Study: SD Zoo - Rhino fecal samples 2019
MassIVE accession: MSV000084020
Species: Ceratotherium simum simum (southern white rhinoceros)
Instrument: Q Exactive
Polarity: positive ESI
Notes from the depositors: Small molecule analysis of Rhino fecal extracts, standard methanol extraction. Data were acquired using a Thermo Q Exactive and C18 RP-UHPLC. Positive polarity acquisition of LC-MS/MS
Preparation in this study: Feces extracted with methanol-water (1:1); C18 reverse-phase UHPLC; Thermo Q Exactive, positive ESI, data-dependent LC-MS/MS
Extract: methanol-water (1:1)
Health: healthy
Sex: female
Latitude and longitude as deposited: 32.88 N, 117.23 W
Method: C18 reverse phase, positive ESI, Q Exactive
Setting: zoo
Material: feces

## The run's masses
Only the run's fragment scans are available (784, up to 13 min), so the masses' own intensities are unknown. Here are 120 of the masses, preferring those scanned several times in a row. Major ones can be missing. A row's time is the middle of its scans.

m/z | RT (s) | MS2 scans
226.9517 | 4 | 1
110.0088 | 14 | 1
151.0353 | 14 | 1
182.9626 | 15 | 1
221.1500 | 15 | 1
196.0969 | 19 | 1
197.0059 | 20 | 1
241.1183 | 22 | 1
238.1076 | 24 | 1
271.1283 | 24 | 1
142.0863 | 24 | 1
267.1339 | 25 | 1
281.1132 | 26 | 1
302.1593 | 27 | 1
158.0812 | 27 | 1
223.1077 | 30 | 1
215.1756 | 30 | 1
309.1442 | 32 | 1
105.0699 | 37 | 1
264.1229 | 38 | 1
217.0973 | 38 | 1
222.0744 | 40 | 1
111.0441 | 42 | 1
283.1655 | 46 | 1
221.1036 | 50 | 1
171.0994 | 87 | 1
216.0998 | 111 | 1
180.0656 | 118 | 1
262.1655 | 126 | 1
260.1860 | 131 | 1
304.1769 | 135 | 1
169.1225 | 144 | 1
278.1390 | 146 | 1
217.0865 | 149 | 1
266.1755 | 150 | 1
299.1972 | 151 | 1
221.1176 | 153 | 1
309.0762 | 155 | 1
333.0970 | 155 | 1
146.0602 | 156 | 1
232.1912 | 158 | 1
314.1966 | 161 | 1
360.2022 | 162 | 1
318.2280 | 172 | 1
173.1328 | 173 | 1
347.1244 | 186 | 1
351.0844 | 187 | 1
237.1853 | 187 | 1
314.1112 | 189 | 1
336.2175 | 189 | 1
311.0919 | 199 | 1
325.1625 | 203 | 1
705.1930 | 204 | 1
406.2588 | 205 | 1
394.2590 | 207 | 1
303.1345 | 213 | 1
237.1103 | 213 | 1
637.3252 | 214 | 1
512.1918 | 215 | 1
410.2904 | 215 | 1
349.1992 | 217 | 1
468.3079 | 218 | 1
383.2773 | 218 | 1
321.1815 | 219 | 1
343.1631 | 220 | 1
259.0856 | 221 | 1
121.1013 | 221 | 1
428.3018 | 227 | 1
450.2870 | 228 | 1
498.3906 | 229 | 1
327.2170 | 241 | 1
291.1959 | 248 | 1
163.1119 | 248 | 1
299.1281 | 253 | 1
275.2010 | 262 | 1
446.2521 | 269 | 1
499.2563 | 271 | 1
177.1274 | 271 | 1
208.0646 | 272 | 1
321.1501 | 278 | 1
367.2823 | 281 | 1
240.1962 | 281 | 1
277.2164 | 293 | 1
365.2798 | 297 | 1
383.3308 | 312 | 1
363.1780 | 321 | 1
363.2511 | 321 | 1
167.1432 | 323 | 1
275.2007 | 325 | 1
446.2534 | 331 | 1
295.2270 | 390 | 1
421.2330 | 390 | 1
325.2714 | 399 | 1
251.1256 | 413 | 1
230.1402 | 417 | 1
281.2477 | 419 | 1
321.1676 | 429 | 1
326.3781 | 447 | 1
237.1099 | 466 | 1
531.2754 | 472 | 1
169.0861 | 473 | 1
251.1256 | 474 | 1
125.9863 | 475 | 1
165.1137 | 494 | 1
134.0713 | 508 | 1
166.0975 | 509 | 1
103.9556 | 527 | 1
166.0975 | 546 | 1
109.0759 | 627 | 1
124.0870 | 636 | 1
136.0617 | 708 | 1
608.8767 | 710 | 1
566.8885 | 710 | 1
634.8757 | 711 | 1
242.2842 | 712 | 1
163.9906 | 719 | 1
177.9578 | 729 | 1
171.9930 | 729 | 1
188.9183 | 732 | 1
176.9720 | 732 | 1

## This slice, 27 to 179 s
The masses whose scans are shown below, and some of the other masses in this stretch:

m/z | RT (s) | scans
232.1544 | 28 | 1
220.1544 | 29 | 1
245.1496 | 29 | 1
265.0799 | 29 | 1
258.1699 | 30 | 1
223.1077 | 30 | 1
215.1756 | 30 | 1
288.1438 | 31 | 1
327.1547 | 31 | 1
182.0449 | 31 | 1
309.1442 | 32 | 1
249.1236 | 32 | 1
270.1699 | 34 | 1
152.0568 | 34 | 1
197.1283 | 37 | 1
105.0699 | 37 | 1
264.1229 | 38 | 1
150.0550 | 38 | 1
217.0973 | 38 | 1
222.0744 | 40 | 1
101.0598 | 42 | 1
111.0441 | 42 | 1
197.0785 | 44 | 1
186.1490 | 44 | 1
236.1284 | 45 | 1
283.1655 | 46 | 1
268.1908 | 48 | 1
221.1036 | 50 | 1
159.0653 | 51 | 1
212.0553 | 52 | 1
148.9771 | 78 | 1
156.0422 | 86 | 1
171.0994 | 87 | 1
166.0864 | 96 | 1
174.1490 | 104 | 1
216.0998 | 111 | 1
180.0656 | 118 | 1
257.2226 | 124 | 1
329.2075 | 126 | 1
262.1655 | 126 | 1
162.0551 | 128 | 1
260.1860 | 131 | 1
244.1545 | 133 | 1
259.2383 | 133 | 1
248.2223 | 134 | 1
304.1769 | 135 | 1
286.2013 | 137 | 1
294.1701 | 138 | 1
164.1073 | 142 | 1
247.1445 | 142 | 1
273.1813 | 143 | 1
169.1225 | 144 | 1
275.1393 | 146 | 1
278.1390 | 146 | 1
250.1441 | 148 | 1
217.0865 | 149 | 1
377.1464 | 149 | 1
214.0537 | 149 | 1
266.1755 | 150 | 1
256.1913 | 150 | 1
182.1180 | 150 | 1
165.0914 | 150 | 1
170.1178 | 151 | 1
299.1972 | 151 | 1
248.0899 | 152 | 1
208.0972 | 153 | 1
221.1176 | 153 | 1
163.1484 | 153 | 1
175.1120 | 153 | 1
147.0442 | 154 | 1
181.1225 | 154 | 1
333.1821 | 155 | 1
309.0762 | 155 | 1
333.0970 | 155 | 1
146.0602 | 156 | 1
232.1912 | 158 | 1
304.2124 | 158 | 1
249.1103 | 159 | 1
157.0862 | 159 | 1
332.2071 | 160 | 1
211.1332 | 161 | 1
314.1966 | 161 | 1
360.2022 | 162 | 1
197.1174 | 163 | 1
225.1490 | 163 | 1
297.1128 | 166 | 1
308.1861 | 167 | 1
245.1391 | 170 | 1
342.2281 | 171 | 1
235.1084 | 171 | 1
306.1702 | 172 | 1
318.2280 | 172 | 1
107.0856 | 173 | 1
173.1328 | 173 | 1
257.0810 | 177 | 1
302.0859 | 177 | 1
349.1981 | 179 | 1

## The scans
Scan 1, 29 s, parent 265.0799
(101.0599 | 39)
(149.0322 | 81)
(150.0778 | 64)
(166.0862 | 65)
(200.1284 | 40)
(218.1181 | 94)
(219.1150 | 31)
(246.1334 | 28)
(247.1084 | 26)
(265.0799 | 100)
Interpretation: Ion formula C10H14N2NaO5+; adduct and structure open. A better scan would help confirm this.

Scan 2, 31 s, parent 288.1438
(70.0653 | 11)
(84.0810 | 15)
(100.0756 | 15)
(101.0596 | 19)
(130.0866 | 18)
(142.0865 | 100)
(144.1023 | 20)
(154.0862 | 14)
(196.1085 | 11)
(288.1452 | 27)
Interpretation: Mass differences fit C6H10O4 to 142.0865. Tentative formulas, best first: C13H22NO6+ 0.87. If right, neutral C13H21NO6, [M+H]+. If C13H22NO6+: fragment formulas: 154.0862 C8H12NO2+, 144.1023 C7H14NO2+, 142.0865 C7H12NO2+, 130.0866 C6H12NO2+, 101.0596 C5H9O2+, 100.0756 C5H10NO+, 84.0810 C5H10N+, 70.0653 C4H8N+. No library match.

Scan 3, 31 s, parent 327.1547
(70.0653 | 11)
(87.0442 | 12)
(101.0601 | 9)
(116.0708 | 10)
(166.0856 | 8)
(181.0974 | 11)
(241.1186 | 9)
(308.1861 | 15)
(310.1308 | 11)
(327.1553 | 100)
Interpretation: Ion formula probably C15H23N2O6+. A better scan would help confirm this.
Peak assignments:
- m/z 327.1553 C15H23N2O6+ (precursor)
- m/z 241.1186 C11H17N2O4+ (C4H6O2 lost)
- m/z 181.0974 C9H13N2O2+
- m/z 166.0856 C9H12NO2+
- m/z 116.0708 C5H10NO2+
- m/z 101.0601 C5H9O2+
- m/z 87.0442 C4H7O2+
- m/z 70.0653 C4H8N+

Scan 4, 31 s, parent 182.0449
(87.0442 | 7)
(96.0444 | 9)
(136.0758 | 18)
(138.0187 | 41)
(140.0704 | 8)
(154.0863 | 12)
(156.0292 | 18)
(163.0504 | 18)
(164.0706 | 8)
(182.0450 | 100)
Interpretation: Ion formula probably C8H8NO4+.
Peak assignments:
- m/z 182.0450 C8H8NO4+ (precursor)
- m/z 156.0292 C6H6NO4+ (C2H2 lost)
- m/z 138.0187 C6H4NO3+ (C2H4O lost)
- m/z 96.0444 C5H6NO+ (C3H2O3 lost)

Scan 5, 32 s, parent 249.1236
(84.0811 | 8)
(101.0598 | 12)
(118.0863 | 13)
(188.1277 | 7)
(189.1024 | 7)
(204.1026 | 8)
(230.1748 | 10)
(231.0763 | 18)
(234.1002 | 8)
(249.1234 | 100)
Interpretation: Ion formula probably C13H17N2O3+.
Peak assignments:
- m/z 249.1234 C13H17N2O3+ (precursor)
- m/z 234.1002 C12H14N2O3+•
- m/z 204.1026 C12H14NO2+ (CH3NO lost)
- m/z 189.1024 C11H13N2O+ (C2H4O2 lost)
- m/z 118.0863 C5H12NO2+
- m/z 101.0598 C5H9O2+
- m/z 84.0811 C5H10N+

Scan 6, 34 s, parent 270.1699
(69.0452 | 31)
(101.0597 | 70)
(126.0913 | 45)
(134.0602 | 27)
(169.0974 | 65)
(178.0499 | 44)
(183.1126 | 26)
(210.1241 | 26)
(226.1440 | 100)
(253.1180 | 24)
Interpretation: By mass alone: 126.0913 C7H12NO+, 101.0597 C5H9O2+, 69.0452 C3H5N2+. Formula: undetermined. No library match.

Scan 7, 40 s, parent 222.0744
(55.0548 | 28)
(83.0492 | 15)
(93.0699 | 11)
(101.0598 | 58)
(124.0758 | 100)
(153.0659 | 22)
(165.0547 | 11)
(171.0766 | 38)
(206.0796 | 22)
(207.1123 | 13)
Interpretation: Ion formula probably C9H13NNaO4+. A better scan would help confirm this.
Peak assignments:
- m/z 165.0547 C9H9O3+
- m/z 124.0758 C7H10NO+ (C2H3NaO3 lost)
- m/z 101.0598 C5H9O2+
- m/z 93.0699 C7H9+
- m/z 83.0492 C5H7O+
- m/z 55.0548 C4H7+

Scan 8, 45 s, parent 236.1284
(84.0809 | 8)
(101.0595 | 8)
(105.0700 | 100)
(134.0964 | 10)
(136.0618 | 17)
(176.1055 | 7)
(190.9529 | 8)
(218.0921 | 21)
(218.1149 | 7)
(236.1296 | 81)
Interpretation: Ion formula C13H18NO3+; adduct and structure open. A better scan would help confirm this.
Peak assignments:
- m/z 236.1296 C13H18NO3+ (precursor)
- m/z 134.0964 C9H12N+
- m/z 105.0700 C8H9+
- m/z 101.0595 C5H9O2+
- m/z 84.0809 C5H10N+

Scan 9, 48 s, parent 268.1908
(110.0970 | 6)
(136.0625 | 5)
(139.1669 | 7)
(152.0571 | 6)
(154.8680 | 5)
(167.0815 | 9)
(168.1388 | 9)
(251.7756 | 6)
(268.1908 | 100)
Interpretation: Ion formula probably C15H26NO3+. A better scan would help confirm this.

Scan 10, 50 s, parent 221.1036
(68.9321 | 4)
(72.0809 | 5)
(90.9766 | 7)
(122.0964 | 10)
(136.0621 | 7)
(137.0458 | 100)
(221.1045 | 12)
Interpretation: Ion C10H13N4O2+, likely [M+H]+ of C10H12N4O2; structure open.
Peak assignments:
- m/z 221.1045 C10H13N4O2+ (precursor)
- m/z 137.0458 C5H5N4O+ (C5H8O lost)
- m/z 122.0964 C8H12N+ (C2HN3O2 lost)
- m/z 72.0809 C4H10N+

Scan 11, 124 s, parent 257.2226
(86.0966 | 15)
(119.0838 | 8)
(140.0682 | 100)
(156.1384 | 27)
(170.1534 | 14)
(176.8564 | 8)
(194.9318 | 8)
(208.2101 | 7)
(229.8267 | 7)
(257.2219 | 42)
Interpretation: By mass alone: 156.1384 C9H18NO+, 86.0966 C5H12N+. Formula: undetermined. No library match.

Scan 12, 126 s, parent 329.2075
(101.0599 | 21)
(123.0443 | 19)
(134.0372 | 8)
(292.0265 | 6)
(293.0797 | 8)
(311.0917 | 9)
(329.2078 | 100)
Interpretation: Ion formula probably C16H29N2O5+. A better scan would help confirm this.
Peak assignments:
- m/z 329.2078 C16H29N2O5+ (precursor)
- m/z 134.0372 C8H6O2+•
- m/z 123.0443 C7H7O2+
- m/z 101.0599 C5H9O2+
Structure candidates for C16H28N2O5 [M+H]+, most likely first:
- CC(C)CC(NC(=O)OC(C)(C)C)C(=O)N1CCCC1C(=O)O (17%)
- something else (83%)

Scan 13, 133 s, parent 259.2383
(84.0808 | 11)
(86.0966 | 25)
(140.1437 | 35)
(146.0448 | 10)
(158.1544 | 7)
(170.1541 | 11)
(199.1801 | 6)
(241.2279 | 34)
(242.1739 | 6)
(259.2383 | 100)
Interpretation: Ion C14H31N2O2+, likely [M+H]+ of C14H30N2O2; structure open.
Peak assignments:
- m/z 259.2383 C14H31N2O2+ (precursor)
- m/z 241.2279 C14H29N2O+ (H2O lost)
- m/z 199.1801 C11H23N2O+ (C3H8O lost)
- m/z 170.1541 C10H20NO+ (C4H11NO lost)
- m/z 158.1544 C9H20NO+
- m/z 140.1437 C9H18N+
- m/z 86.0966 C5H12N+
- m/z 84.0808 C5H10N+

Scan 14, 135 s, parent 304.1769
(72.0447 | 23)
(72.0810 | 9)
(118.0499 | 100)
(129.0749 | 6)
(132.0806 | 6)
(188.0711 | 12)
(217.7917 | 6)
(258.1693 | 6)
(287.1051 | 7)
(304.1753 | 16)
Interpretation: Ion formula probably C14H26NO6+.
Peak assignments:
- m/z 304.1753 C14H26NO6+ (precursor)
- m/z 188.0711 C11H10NO2+
- m/z 132.0806 C9H10N+
- m/z 118.0499 C4H8NO3+
- m/z 72.0810 C4H10N+
- m/z 72.0447 C3H6NO+
Structure candidates for C14H25NO6 [M+H]+, most likely first:
- CC(C)(C)OC(=O)CN(CC(=O)O)CC(=O)OC(C)(C)C (23%)
- something else (77%)

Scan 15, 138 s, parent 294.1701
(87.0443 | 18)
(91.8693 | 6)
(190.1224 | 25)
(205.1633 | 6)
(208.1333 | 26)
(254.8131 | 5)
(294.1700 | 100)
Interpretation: Ion formula C16H24NO4+; adduct and structure open.
Peak assignments:
- m/z 294.1700 C16H24NO4+ (precursor)
- m/z 208.1333 C12H18NO2+ (C4H6O2 lost)
- m/z 190.1224 C12H16NO+
- m/z 87.0443 C4H7O2+

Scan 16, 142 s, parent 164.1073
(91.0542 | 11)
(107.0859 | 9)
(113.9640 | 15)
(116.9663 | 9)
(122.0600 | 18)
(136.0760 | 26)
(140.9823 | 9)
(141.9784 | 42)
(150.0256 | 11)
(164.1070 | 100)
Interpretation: Ion C10H14NO+, likely [M+H]+ of C10H13NO; structure open.

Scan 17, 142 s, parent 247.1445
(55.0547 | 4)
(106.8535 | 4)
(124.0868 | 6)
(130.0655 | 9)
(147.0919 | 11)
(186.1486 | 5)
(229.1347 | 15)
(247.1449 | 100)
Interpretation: Ion formula C14H19N2O2+; adduct and structure open.
Peak assignments:
- m/z 247.1449 C14H19N2O2+ (precursor)
- m/z 229.1347 C14H17N2O+ (H2O lost)
- m/z 147.0919 C9H11N2+
- m/z 130.0655 C9H8N+
- m/z 55.0547 C4H7+

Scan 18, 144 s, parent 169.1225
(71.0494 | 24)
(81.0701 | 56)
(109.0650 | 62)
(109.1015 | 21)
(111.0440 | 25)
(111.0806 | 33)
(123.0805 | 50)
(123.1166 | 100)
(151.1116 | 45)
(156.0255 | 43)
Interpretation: Ion C10H17O2+, likely [M+H]+ of C10H16O2; structure open.
Peak assignments:
- m/z 151.1116 C10H15O+ (H2O lost)
- m/z 123.1166 C9H15+ (CH2O2 lost)
- m/z 123.0805 C8H11O+ (C2H6O lost)
- m/z 111.0806 C7H11O+ (C3H6O lost)
- m/z 111.0440 C6H7O2+ (C4H10 lost)
- m/z 109.1015 C8H13+ (C2H4O2 lost)
- m/z 109.0650 C7H9O+ (C3H8O lost)
- m/z 81.0701 C6H9+ (C4H8O2 lost)
- m/z 71.0494 C4H7O+ (C6H10O lost)
Structure candidates for C10H16O2 [M+H]+, most likely first:
- diosphenol, CC1=C(O)C(=O)C(C(C)C)CC1 (34%)
- 4-hydroxy-2-methyl-4-propan-2-ylcyclohex-2-en-1-one, CC1=CC(O)(C(C)C)CCC1=O (4%)
- 4-methyl-1-propan-2-ylcyclohexa-3,5-diene-1,2-diol, CC1=CC(O)C(O)(C(C)C)C=C1 (4%)
- something else (58%)

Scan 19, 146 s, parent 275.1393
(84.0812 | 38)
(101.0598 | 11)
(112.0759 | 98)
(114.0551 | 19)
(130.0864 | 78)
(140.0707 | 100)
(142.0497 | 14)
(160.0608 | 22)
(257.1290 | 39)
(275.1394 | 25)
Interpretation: Ion C15H19N2O3+, likely [M+H]+ of C15H18N2O3; structure open.
Peak assignments:
- m/z 275.1394 C15H19N2O3+ (precursor)
- m/z 257.1290 C15H17N2O2+ (H2O lost)
- m/z 142.0497 C6H8NO3+
- m/z 140.0707 C7H10NO2+
- m/z 130.0864 C6H12NO2+
- m/z 114.0551 C5H8NO2+
- m/z 112.0759 C6H10NO+
- m/z 101.0598 C5H9O2+
- m/z 84.0812 C5H10N+
Structure candidates for C15H18N2O3 [M+H]+, most likely first:
- O=C(O)CCCCNCC(=O)c1c[nH]c2ccccc12 (in silico) (10%)
- something else (90%)

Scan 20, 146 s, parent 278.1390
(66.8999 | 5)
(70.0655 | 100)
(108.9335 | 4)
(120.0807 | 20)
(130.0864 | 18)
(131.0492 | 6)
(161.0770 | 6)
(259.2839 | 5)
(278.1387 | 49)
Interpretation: Ion formula C15H20NO4+; adduct and structure open.
Peak assignments:
- m/z 278.1387 C15H20NO4+ (precursor)
- m/z 131.0492 C9H7O+
- m/z 130.0864 C6H12NO2+
- m/z 120.0807 C8H10N+
- m/z 70.0655 C4H8N+

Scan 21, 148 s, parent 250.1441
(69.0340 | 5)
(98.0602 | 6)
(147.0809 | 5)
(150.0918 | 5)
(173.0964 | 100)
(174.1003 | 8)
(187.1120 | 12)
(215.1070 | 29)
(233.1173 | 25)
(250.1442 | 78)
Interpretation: Ion formula C14H20NO3+; adduct and structure open.
Peak assignments:
- m/z 250.1442 C14H20NO3+ (precursor)
- m/z 233.1173 C14H17O3+ (NH3 lost)
- m/z 215.1070 C14H15O2+ (H2O + NH3 lost)
- m/z 187.1120 C13H15O+ (CH5NO2 lost)
- m/z 173.0964 C12H13O+ (C2H7NO2 lost)
- m/z 150.0918 C9H12NO+
- m/z 147.0809 C10H11O+
- m/z 69.0340 C4H5O+

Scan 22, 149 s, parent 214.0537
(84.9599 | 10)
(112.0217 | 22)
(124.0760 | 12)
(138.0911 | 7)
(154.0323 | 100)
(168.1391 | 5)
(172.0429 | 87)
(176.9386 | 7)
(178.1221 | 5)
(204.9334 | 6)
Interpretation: Ion C9H12NO3S+, likely [M+H]+ of C9H11NO3S; structure open.
Peak assignments:
- m/z 172.0429 C7H10NO2S+ (C2H2O lost)
- m/z 154.0323 C7H8NOS+ (C2H4O2 lost)
- m/z 138.0911 C8H12NO+ (CO2S lost)
- m/z 124.0760 C7H10NO+ (C2H2O2S lost)
- m/z 112.0217 C5H6NS+

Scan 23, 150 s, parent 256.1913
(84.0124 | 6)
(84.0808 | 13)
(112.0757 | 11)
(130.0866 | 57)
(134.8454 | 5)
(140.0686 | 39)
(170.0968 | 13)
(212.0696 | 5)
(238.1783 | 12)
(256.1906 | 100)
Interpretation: By mass alone: 130.0866 C6H12NO2+, 112.0757 C6H10NO+, 84.0808 C5H10N+. Commonly read as 84.0808 (lysine or pipecolate immonium), though other structures fit. Formula: undetermined. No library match.

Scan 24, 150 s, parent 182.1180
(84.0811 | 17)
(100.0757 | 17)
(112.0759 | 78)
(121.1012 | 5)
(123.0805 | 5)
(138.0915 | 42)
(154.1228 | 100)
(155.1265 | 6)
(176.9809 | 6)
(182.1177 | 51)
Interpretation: Ion formula C10H16NO2+; adduct and structure open.
Peak assignments:
- m/z 182.1177 C10H16NO2+ (precursor)
- m/z 154.1228 C9H16NO+ (CO lost)
- m/z 138.0915 C8H12NO+ (C2H4O lost)
- m/z 123.0805 C8H11O+ (C2H5NO lost)
- m/z 121.1012 C9H13+ (CH3NO2 lost)
- m/z 112.0759 C6H10NO+ (C4H6O lost)
- m/z 100.0757 C5H10NO+ (C5H6O lost)
- m/z 84.0811 C5H10N+ (C5H6O2 lost)
Structure candidates for C10H17NO3 [M+H-H2O]+, most likely first:
- 5-(2-oxopiperidin-1-yl)pentanoic acid, O=C(O)CCCCN1CCCCC1=O (44%)
- something else (56%)

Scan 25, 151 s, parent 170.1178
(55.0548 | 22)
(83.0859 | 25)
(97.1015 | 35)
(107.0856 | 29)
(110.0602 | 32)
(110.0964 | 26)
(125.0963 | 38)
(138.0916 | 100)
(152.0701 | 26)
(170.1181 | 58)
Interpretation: Ion formula C9H16NO2+; adduct and structure open.
Peak assignments:
- m/z 170.1181 C9H16NO2+ (precursor)
- m/z 138.0916 C8H12NO+ (CH4O lost)
- m/z 125.0963 C8H13O+ (CH3NO lost)
- m/z 110.0964 C7H12N+ (C2H4O2 lost)
- m/z 110.0602 C6H8NO+ (C3H8O lost)
- m/z 107.0856 C8H11+ (CH5NO2 lost)
- m/z 97.1015 C7H13+ (C2H3NO2 lost)
- m/z 83.0859 C6H11+ (C3H5NO2 lost)
- m/z 55.0548 C4H7+

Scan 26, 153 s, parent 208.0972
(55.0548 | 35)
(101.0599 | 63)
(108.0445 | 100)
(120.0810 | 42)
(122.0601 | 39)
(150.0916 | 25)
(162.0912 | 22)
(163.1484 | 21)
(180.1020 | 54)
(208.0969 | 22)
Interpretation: Ion formula C11H14NO3+; adduct and structure open.
Peak assignments:
- m/z 208.0969 C11H14NO3+ (precursor)
- m/z 180.1020 C10H14NO2+ (CO lost)
- m/z 162.0912 C10H12NO+ (CH2O2 lost)
- m/z 150.0916 C9H12NO+ (C2H2O2 lost)
- m/z 122.0601 C7H8NO+ (C4H6O2 lost)
- m/z 120.0810 C8H10N+ (C3H4O3 lost)
- m/z 108.0445 C6H6NO+
- m/z 101.0599 C5H9O2+
- m/z 55.0548 C4H7+
Structure candidates, most likely first:
- 5-[2-formyl-5-(hydroxymethyl)pyrrol-1-yl]pentanoic acid, O=Cc1ccc(CO)n1CCCCC(=O)O as [M+H-H2O]+ (in silico) (6%)
- CC(C)C1C(=O)OCc2ccc(C=O)n21 as [M+H]+ (6%)
- CC(CC(=O)O)Cn1c(C=O)ccc1CO as [M+H-H2O]+ (in silico) (3%)
- something else (85%)

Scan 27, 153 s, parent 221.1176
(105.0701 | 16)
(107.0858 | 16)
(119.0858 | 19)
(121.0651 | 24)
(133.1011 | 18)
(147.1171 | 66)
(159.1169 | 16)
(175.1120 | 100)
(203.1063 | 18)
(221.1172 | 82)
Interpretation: Ion C13H17O3+, likely [M+H]+ of C13H16O3; structure open.
Peak assignments:
- m/z 221.1172 C13H17O3+ (precursor)
- m/z 203.1063 C13H15O2+ (H2O lost)
- m/z 175.1120 C12H15O+ (CH2O2 lost)
- m/z 159.1169 C12H15+ (CH2O3 lost)
- m/z 147.1171 C11H15+ (C2H2O3 lost)
- m/z 133.1011 C10H13+ (C3H4O3 lost)
- m/z 121.0651 C8H9O+
- m/z 119.0858 C9H11+
- m/z 107.0858 C8H11+
- m/z 105.0701 C8H9+

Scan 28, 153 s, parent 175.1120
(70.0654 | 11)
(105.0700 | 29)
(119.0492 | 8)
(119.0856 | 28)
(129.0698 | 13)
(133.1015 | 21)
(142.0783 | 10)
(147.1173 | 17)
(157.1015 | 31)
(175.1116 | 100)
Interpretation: Mass differences fit H2O to 157.1015, CO to 147.1173, C2H2O to 133.1015, C2H6O to 129.0698. By mass alone: 157.1015 C12H13+, 147.1173 C11H15+, 133.1015 C10H13+, 129.0698 C10H9+, 119.0856 C9H11+, 105.0700 C8H9+. Formula: undetermined. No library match.

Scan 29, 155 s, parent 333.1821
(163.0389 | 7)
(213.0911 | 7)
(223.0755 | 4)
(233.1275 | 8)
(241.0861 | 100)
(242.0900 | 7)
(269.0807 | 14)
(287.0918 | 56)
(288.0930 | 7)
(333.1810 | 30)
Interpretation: Probably not a sample metabolite as such: calcium adduct ion, CaC12H29N4O4+.

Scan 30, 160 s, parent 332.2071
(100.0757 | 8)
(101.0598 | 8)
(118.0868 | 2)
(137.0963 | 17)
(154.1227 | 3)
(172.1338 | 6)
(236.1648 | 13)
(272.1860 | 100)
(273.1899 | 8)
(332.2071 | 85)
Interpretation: Ion C16H30NO6+, likely [M+H]+ of C16H29NO6; structure open.
Peak assignments:
- m/z 332.2071 C16H30NO6+ (precursor)
- m/z 272.1860 C14H26NO4+ (C2H4O2 lost)
- m/z 236.1648 C14H22NO2+
- m/z 172.1338 C9H18NO2+
- m/z 137.0963 C9H13O+
- m/z 101.0598 C5H9O2+
- m/z 100.0757 C5H10NO+

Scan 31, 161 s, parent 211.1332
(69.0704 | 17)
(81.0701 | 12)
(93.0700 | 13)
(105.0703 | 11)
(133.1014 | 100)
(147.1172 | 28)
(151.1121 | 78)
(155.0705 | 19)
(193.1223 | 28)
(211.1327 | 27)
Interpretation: Putatively Jasmonic acid (C12H18O3, [M+H]+): CCC=CCC1C(=O)CCC1CC(=O)O.
Peak assignments:
- m/z 211.1327 C12H19O3+ (precursor)
- m/z 193.1223 C12H17O2+ (H2O lost)
- m/z 155.0705 C8H11O3+ (C4H8 lost)
- m/z 151.1121 C10H15O+ (C2H4O2 lost)
- m/z 147.1172 C11H15+ (CH2O2 + H2O lost)
- m/z 133.1014 C10H13+ (C2H6O3 lost)
- m/z 105.0703 C8H9+
- m/z 93.0700 C7H9+
- m/z 81.0701 C6H9+
- m/z 69.0704 C5H9+

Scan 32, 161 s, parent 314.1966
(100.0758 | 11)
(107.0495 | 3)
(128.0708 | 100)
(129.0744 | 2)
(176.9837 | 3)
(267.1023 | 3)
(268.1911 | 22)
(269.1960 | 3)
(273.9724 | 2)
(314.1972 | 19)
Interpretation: Ion formula C16H28NO5+; adduct and structure open.
Peak assignments:
- m/z 314.1972 C16H28NO5+ (precursor)
- m/z 268.1911 C15H26NO3+ (CH2O2 lost)
- m/z 128.0708 C6H10NO2+
- m/z 100.0758 C5H10NO+

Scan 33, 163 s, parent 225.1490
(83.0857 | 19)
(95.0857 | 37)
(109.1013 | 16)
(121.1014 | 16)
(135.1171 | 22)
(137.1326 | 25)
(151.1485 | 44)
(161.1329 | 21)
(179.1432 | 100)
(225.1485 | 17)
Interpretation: Ion C13H21O3+, likely [M+H]+ of C13H20O3; structure open.
Peak assignments:
- m/z 225.1485 C13H21O3+ (precursor)
- m/z 179.1432 C12H19O+ (CH2O2 lost)
- m/z 161.1329 C12H17+ (CH2O2 + H2O lost)
- m/z 151.1485 C11H19+ (C2H2O3 lost)
- m/z 137.1326 C10H17+ (C3H4O3 lost)
- m/z 135.1171 C10H15+ (C3H6O3 lost)
- m/z 121.1014 C9H13+
- m/z 109.1013 C8H13+
- m/z 95.0857 C7H11+
- m/z 83.0857 C6H11+

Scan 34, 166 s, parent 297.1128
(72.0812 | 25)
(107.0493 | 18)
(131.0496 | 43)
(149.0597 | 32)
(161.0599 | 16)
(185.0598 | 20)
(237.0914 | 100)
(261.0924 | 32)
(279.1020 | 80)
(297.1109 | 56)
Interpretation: Formula only (level 4): ion C18H17O4+; adduct uncertain.
Peak assignments:
- m/z 297.1109 C18H17O4+ (precursor)
- m/z 279.1020 C18H15O3+ (H2O lost)
- m/z 237.0914 C16H13O2+ (C2H4O2 lost)
- m/z 185.0598 C12H9O2+
- m/z 161.0599 C10H9O2+
- m/z 149.0597 C9H9O2+
- m/z 131.0496 C9H7O+
- m/z 107.0493 C7H7O+

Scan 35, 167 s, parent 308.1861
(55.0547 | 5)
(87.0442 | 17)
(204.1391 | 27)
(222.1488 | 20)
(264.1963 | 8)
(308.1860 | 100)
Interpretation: Ion formula C17H26NO4+; adduct and structure open.
Peak assignments:
- m/z 308.1860 C17H26NO4+ (precursor)
- m/z 264.1963 C16H26NO2+ (CO2 lost)
- m/z 222.1488 C13H20NO2+ (C4H6O2 lost)
- m/z 204.1391 C13H18NO+
- m/z 87.0442 C4H7O2+
- m/z 55.0547 C4H7+

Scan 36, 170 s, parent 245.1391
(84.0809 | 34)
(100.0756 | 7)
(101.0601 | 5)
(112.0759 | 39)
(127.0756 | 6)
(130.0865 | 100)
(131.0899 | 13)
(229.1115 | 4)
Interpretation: By mass alone: 127.0756 C7H11O2+, 112.0759 C6H10NO+, 100.0756 C5H10NO+, 84.0809 C5H10N+. Commonly read as 84.0809 (lysine or pipecolate immonium), though other structures fit. Formula: undetermined. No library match.

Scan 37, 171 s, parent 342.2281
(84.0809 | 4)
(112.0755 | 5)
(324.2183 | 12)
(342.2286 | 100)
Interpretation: Ion formula C18H32NO5+; adduct and structure open.
Peak assignments:
- m/z 342.2286 C18H32NO5+ (precursor)
- m/z 324.2183 C18H30NO4+ (H2O lost)
- m/z 112.0755 C6H10NO+
- m/z 84.0809 C5H10N+
Structure candidates for C18H31NO5 [M+H]+, most likely first:
- C=C(C(=O)CC)C(O)=C(CC)C(CCO)C1CC(N)C(O)C(C)O1 (16%)
- something else (84%)

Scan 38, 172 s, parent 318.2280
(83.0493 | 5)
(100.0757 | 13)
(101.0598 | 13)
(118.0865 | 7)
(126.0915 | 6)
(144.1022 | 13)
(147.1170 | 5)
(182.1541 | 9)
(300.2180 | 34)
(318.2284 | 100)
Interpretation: Ion C16H32NO5+, likely [M+H]+ of C16H31NO5; structure open.
Peak assignments:
- m/z 318.2284 C16H32NO5+ (precursor)
- m/z 300.2180 C16H30NO4+ (H2O lost)
- m/z 182.1541 C11H20NO+
- m/z 147.1170 C11H15+
- m/z 144.1022 C7H14NO2+
- m/z 126.0915 C7H12NO+
- m/z 118.0865 C5H12NO2+
- m/z 101.0598 C5H9O2+
- m/z 100.0757 C5H10NO+
- m/z 83.0493 C5H7O+

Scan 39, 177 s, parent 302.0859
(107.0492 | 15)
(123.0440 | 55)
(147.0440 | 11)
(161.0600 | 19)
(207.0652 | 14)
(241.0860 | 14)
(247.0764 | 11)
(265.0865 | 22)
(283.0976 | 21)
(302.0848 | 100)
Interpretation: By mass alone: 123.0440 C7H7O2+, 107.0492 C7H7O+. Formula: undetermined. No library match.

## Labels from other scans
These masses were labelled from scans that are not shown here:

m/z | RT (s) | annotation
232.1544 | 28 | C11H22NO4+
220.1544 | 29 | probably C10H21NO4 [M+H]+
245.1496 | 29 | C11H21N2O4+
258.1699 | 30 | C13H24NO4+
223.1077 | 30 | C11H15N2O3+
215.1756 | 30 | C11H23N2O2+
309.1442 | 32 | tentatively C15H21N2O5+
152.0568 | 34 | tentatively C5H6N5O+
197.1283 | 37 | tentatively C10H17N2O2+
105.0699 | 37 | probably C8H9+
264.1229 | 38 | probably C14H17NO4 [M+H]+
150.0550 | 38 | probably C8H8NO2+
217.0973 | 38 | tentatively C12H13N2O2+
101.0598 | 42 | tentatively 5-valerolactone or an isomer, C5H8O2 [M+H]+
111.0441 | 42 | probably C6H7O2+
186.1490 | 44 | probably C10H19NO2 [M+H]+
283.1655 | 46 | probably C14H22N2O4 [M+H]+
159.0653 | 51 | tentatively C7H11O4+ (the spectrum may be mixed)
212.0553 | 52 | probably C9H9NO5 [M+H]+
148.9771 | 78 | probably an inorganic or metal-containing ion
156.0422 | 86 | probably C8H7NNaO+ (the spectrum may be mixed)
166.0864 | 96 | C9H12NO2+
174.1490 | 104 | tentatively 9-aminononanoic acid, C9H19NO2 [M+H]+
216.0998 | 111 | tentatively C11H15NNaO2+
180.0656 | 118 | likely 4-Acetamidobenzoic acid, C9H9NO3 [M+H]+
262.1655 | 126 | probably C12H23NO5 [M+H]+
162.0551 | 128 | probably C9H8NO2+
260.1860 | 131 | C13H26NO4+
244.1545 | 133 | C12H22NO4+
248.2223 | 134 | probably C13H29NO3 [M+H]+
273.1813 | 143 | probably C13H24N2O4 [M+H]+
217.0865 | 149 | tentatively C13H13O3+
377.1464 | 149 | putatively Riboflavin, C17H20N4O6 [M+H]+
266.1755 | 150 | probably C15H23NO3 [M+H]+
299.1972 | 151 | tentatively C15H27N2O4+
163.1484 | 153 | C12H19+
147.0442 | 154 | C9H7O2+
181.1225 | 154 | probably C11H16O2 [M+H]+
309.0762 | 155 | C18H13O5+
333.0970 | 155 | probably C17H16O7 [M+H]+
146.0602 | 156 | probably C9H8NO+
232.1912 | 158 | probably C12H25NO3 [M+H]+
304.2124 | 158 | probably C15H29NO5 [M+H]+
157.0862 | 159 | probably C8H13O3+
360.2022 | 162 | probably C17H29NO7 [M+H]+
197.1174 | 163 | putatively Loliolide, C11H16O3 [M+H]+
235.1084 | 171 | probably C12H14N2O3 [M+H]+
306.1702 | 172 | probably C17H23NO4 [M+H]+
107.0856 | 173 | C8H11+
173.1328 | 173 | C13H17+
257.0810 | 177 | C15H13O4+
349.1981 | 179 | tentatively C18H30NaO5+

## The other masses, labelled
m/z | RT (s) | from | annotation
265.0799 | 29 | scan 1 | probably C10H14N2NaO5+
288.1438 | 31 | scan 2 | unassigned
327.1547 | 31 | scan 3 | tentatively C15H23N2O6+
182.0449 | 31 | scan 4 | tentatively C8H8NO4+
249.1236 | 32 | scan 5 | tentatively C13H17N2O3+
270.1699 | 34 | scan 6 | unassigned
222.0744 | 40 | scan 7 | tentatively C9H13NNaO4+
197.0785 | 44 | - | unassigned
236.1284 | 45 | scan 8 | probably C13H18NO3+
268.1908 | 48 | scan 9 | tentatively C15H26NO3+
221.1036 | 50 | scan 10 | probably C10H12N4O2 [M+H]+
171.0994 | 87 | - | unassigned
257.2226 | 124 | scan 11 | unassigned
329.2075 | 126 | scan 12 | tentatively C16H29N2O5+
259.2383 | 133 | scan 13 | probably C14H30N2O2 [M+H]+
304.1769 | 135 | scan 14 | tentatively C14H26NO6+
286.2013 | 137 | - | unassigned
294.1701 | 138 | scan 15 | C16H24NO4+
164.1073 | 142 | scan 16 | probably C10H13NO [M+H]+
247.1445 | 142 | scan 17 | C14H19N2O2+
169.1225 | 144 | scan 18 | probably C10H16O2 [M+H]+
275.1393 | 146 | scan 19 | probably C15H18N2O3 [M+H]+
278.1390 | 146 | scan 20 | C15H20NO4+
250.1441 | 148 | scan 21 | C14H20NO3+
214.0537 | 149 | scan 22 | probably C9H11NO3S [M+H]+
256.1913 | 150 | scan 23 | unassigned
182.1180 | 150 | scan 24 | C10H16NO2+
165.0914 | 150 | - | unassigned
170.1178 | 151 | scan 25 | C9H16NO2+
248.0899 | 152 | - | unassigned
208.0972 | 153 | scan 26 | C11H14NO3+
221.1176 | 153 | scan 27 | probably C13H16O3 [M+H]+
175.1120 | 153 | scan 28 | unassigned
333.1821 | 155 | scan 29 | probably a calcium adduct ion
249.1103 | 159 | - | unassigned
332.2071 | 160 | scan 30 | probably C16H29NO6 [M+H]+
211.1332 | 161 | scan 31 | putatively Jasmonic acid, C12H18O3 [M+H]+
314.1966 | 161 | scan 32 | C16H28NO5+
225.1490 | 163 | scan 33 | probably C13H20O3 [M+H]+
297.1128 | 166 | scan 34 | C18H17O4+
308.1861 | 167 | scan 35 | C17H26NO4+
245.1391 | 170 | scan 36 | unassigned
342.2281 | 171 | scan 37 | C18H32NO5+
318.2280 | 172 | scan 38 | probably C16H31NO5 [M+H]+
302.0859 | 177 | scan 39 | unassigned